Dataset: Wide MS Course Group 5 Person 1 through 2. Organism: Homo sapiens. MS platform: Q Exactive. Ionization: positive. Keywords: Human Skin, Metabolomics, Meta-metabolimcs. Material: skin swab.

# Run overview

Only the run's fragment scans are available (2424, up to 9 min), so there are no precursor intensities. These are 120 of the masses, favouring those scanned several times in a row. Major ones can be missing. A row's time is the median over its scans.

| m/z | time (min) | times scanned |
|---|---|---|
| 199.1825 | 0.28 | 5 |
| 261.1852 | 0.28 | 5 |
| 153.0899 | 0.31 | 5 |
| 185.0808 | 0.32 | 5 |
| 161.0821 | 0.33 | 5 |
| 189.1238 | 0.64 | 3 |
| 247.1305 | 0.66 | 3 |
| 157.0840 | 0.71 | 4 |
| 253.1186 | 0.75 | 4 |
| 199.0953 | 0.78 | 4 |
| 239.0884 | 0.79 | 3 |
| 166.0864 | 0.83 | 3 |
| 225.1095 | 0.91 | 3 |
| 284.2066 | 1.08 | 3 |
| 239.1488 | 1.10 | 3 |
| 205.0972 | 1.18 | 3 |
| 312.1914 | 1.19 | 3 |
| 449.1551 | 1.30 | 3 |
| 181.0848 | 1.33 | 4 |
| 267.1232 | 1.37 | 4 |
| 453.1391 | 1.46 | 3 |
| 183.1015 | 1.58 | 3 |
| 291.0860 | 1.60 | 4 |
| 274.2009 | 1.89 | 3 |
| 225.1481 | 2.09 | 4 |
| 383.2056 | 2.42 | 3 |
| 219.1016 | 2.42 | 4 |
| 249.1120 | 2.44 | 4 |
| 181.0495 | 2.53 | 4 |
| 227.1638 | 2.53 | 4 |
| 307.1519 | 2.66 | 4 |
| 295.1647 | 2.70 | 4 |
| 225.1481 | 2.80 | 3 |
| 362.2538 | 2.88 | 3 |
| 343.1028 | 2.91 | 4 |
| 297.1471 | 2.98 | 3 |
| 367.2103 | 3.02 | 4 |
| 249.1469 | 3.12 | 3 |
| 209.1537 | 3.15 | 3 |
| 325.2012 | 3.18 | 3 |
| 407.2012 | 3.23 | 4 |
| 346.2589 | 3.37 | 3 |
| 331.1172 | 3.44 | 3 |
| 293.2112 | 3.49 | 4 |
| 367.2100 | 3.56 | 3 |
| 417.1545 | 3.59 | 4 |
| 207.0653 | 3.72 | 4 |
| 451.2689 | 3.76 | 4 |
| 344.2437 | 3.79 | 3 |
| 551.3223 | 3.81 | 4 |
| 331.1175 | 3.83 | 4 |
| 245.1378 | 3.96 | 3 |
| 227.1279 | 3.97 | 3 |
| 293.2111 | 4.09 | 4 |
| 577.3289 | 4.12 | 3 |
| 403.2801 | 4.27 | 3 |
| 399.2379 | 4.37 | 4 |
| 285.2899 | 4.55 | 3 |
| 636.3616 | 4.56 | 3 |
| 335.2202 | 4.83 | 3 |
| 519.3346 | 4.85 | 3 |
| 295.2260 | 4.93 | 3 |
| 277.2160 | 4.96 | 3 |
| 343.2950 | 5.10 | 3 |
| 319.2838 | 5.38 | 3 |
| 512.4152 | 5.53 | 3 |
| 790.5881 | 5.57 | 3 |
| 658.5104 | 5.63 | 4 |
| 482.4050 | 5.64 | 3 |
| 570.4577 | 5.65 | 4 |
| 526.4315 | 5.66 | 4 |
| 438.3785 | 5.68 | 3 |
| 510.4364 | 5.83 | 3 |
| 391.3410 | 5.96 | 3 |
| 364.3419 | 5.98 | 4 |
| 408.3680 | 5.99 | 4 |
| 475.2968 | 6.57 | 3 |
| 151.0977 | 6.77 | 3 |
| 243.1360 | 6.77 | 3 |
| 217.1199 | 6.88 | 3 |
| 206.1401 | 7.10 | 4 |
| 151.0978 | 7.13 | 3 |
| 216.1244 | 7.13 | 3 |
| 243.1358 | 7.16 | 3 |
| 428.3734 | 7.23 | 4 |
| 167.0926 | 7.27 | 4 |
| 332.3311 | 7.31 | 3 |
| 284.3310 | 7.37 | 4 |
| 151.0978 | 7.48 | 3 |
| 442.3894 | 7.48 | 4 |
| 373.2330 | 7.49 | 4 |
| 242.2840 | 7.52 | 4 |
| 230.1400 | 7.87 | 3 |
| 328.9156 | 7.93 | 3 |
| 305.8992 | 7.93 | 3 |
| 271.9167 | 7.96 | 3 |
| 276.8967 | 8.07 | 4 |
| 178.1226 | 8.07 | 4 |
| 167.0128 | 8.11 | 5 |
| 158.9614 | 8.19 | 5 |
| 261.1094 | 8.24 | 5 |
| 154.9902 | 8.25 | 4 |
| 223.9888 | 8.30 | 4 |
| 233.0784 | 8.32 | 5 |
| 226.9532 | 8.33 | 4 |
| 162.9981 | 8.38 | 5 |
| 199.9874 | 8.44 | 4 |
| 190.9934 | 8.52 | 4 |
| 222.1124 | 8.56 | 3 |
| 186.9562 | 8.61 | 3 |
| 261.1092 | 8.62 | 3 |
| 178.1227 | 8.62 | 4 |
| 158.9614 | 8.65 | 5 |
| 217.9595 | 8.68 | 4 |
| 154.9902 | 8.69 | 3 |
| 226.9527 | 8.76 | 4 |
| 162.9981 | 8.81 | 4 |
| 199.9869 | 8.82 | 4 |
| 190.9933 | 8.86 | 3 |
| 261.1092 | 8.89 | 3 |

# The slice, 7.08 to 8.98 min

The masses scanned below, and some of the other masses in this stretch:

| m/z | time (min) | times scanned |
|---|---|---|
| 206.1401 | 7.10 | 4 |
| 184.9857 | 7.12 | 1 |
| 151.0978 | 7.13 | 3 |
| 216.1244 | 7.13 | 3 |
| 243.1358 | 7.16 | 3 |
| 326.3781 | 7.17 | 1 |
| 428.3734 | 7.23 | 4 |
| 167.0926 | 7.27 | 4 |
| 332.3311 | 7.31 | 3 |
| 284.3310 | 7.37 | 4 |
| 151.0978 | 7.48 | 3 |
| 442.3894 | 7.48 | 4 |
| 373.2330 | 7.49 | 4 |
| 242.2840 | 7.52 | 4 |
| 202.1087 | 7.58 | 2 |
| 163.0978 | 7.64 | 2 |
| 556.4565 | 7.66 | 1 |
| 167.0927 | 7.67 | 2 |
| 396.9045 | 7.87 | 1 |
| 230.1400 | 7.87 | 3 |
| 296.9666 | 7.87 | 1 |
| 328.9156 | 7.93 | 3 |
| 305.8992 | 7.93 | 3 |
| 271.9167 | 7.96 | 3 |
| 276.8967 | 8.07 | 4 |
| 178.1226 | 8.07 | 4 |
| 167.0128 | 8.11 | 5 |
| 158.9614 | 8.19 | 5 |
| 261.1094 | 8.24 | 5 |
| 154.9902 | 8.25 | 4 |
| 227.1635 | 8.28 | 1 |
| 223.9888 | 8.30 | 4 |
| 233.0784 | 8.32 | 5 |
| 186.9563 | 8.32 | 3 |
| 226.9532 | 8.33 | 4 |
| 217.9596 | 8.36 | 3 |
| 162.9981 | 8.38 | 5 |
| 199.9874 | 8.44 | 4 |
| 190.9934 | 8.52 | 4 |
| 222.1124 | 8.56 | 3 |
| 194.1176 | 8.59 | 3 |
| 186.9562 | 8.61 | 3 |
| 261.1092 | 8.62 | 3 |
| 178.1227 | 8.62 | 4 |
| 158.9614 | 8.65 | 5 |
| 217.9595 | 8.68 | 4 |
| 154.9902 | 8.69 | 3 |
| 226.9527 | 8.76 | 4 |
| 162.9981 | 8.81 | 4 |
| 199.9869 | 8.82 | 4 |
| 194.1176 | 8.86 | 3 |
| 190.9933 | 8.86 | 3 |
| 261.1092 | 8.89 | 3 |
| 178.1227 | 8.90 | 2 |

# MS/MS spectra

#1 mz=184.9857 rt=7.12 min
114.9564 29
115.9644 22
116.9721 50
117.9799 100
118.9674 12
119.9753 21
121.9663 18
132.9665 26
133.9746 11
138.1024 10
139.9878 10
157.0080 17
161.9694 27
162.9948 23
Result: Reads as inorganic or metal-containing ion. Confidence 0.80.

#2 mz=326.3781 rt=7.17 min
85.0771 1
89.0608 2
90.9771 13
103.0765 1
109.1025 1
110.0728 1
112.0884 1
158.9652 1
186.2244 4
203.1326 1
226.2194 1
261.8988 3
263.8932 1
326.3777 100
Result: Tentative composition C22H48N+. A better scan would help confirm this.

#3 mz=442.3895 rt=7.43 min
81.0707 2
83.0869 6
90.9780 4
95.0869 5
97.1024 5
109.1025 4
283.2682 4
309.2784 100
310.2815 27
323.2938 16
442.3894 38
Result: Ranked ion formulas (unconfirmed): C26H52NO4+, score 0.55. The first would be C26H51NO4 as [M+H]+. If C26H52NO4+: fragments: 323.2938 C21H39O2+, 309.2784 C20H37O2+. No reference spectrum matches.

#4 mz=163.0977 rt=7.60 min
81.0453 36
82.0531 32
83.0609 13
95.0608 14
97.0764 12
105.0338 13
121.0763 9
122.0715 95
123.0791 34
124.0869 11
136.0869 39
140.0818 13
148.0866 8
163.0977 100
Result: Ion formula C8H11N4+; adduct and structure open. Confidence 1.00.
Fragment ions: 81.0453: C4H5N2+ | 83.0609: C4H7N2+ | 95.0608: C5H7N2+ | 97.0764: C5H9N2+ | 121.0763: C7H9N2+ | 122.0715: C6H8N3+ | 124.0869: C6H10N3+ | 136.0869: C7H10N3+ | 163.0977: precursor

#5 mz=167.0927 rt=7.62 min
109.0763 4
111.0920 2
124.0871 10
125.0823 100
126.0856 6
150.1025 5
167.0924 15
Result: Ion formula C7H11N4O+; adduct and structure open. Confidence 0.98.
Fragment ions: 109.0763: C6H9N2+ | 124.0871: C6H10N3+ | 125.0823: C5H9N4+ | 167.0924: precursor

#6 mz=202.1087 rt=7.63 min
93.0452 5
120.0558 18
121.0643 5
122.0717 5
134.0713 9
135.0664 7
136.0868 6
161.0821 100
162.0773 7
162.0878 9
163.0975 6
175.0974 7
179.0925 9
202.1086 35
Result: Ion formula C10H12N5+; adduct and structure open. Confidence 0.99.
Fragment ions: 93.0452: C5H5N2+ | 120.0558: C6H6N3+ | 122.0717: C6H8N3+ | 134.0713: C7H8N3+ | 135.0664: C6H7N4+ | 136.0868: C7H10N3+ | 161.0821: C8H9N4+ | 162.0773: C7H8N5+ | 163.0975: C8H11N4+ | 175.0974: C9H11N4+ | 202.1086: precursor

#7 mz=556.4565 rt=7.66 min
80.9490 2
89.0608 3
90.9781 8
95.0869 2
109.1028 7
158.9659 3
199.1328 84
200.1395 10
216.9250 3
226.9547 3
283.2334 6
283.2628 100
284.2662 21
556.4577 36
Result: Ranked ion formulas (unconfirmed): C32H62NO6+, score 0.46. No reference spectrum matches.

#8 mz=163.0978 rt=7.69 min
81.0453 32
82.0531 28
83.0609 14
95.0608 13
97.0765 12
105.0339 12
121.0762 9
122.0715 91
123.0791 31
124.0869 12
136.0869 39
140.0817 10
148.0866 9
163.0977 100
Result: Ion formula C8H11N4+; adduct and structure open. Confidence 1.00.
Fragment ions: 81.0453: C4H5N2+ | 83.0609: C4H7N2+ | 95.0608: C5H7N2+ | 97.0765: C5H9N2+ | 121.0762: C7H9N2+ | 122.0715: C6H8N3+ | 124.0869: C6H10N3+ | 136.0869: C7H10N3+ | 163.0977: precursor

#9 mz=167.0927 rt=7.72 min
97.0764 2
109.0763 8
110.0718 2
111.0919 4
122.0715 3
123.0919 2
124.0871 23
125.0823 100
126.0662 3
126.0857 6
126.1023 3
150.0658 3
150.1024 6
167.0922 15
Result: Ion formula C7H11N4O+; adduct and structure open. Confidence 0.98.
Fragment ions: 109.0763: C6H9N2+ | 124.0871: C6H10N3+ | 125.0823: C5H9N4+ | 167.0922: precursor

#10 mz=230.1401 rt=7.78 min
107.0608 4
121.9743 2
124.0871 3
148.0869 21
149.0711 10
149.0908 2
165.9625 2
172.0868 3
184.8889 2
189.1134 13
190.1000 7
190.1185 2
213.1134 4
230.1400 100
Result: Ion formula C12H16N5+; adduct and structure open. Confidence 0.94.
Fragment ions: 107.0608: C6H7N2+ | 124.0871: C6H10N3+ | 148.0869: C8H10N3+ | 172.0868: C10H10N3+ | 189.1134: C10H13N4+ | 213.1134: C12H13N4+ | 230.1400: precursor

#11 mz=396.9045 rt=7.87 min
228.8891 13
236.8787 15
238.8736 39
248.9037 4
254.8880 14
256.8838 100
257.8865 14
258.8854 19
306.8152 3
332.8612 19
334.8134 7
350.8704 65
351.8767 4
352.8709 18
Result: Reads as inorganic or metal-containing ion. Confidence 0.80.

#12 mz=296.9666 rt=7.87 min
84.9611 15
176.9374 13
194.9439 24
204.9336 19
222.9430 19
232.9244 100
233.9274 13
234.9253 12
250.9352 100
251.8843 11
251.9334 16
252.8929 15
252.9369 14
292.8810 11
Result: Reads as inorganic or metal-containing ion. Confidence 0.80.

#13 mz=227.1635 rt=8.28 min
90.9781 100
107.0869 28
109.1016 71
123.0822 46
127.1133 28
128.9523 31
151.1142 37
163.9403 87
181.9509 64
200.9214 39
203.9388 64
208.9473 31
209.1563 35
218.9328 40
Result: Tentative composition C13H23O3+. This spectrum alone may not be enough to confirm it. Much of the strong signal is not assigned to this ion.

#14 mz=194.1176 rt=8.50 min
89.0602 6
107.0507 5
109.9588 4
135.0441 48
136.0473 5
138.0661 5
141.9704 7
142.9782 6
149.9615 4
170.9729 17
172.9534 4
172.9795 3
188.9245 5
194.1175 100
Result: Ion formula C11H16NO2+; adduct and structure open. Confidence 0.90.
Fragment ions: 135.0441: C8H7O2+ | 194.1175: precursor

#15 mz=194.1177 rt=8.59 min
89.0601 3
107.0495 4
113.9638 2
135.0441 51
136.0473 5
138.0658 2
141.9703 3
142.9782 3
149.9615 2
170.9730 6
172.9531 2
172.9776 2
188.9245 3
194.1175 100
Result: Ion formula C11H16NO2+; adduct and structure open. Confidence 0.99.
Fragment ions: 107.0495: C7H7O+ | 135.0441: C8H7O2+ | 194.1175: precursor

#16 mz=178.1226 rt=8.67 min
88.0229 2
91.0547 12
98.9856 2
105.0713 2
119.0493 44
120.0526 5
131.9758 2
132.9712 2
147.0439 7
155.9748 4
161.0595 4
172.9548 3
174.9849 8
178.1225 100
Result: Ion formula C11H16NO+; adduct and structure open. Confidence 1.00.
Fragment ions: 91.0547: C7H7+ | 119.0493: C8H7O+ | 178.1225: precursor

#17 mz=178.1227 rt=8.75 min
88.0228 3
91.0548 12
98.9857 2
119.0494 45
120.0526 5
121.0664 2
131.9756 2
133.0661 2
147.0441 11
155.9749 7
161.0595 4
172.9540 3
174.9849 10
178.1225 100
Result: Ion formula C11H16NO+; adduct and structure open. Confidence 1.00.
Fragment ions: 91.0548: C7H7+ | 119.0494: C8H7O+ | 178.1225: precursor

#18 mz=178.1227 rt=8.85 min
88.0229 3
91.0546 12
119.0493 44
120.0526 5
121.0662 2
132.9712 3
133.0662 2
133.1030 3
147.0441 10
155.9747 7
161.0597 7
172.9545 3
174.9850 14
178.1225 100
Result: Ion formula C11H16NO+; adduct and structure open. Confidence 1.00.
Fragment ions: 91.0546: C7H7+ | 119.0493: C8H7O+ | 178.1225: precursor

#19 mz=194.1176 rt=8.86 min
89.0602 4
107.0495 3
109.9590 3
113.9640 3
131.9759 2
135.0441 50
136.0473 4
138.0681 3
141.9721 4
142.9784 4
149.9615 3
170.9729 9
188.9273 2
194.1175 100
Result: Ion formula C11H16NO2+; adduct and structure open. Confidence 0.90.
Fragment ions: 107.0495: C7H7O+ | 135.0441: C8H7O2+ | 194.1175: precursor

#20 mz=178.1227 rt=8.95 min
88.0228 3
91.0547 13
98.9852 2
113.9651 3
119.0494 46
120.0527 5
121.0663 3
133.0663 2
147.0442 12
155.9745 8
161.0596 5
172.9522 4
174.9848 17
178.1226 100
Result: Ion formula C11H16NO+; adduct and structure open. Confidence 1.00.
Fragment ions: 91.0547: C7H7+ | 119.0494: C8H7O+ | 178.1226: precursor

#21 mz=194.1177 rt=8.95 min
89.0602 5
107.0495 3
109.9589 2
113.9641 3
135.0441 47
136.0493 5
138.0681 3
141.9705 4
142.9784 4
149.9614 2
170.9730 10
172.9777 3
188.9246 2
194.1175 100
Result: Ion formula C11H16NO2+; adduct and structure open. Confidence 0.99.
Fragment ions: 107.0495: C7H7O+ | 135.0441: C8H7O2+ | 194.1175: precursor

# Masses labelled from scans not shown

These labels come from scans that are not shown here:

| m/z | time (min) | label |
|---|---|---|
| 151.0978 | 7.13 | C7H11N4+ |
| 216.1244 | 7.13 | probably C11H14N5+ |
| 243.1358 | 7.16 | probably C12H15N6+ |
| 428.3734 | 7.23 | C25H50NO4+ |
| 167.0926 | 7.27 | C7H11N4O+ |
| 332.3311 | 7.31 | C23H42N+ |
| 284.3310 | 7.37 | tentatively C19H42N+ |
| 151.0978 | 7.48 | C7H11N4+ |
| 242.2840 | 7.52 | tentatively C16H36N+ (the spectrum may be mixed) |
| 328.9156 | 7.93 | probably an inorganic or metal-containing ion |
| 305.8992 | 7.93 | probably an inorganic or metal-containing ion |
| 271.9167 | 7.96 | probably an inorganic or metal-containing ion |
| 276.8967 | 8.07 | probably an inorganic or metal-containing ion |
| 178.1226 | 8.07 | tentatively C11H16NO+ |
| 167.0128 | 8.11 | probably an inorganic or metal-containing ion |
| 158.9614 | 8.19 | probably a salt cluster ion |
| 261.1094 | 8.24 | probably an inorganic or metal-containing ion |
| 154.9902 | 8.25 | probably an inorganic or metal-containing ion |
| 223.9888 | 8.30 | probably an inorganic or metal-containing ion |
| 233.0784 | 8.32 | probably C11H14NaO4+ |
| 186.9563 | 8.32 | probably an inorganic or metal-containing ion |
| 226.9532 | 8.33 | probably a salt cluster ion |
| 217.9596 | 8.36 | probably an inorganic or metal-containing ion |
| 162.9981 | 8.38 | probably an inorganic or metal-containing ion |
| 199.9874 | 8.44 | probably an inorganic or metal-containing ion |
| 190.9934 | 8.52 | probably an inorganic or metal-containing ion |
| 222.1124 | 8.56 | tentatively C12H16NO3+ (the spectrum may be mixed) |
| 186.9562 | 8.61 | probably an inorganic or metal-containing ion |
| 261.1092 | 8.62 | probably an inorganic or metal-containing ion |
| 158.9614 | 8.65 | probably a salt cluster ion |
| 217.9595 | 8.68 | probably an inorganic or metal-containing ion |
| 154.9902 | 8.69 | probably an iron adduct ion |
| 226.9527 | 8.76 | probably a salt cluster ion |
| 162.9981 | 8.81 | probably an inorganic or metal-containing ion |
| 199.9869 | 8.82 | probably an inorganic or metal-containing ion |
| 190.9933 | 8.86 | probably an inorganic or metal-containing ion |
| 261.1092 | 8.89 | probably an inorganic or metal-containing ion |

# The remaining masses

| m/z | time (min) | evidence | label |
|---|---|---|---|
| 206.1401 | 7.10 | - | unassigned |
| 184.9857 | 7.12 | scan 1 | probably an inorganic or metal-containing ion |
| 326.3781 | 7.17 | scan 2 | tentatively C22H48N+ |
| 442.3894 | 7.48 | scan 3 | unassigned |
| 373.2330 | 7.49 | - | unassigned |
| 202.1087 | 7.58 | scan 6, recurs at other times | C10H12N5+ (perhaps background, or a peak's tail) |
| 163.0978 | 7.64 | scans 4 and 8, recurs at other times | C8H11N4+ (perhaps background, or a peak's tail) |
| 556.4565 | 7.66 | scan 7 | unassigned |
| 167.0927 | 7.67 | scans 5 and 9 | C7H11N4O+ |
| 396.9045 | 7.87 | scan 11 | probably an inorganic or metal-containing ion |
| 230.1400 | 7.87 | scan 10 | C12H16N5+ |
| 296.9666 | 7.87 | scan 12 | probably an inorganic or metal-containing ion |
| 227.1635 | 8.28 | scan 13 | tentatively C13H23O3+ (the spectrum may be mixed) |
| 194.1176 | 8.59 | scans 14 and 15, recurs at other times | C11H16NO2+ (perhaps background, or a peak's tail) |
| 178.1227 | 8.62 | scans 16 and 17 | C11H16NO+ |
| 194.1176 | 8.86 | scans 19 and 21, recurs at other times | C11H16NO2+ (perhaps background, or a peak's tail) |
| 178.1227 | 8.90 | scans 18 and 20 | C11H16NO+ |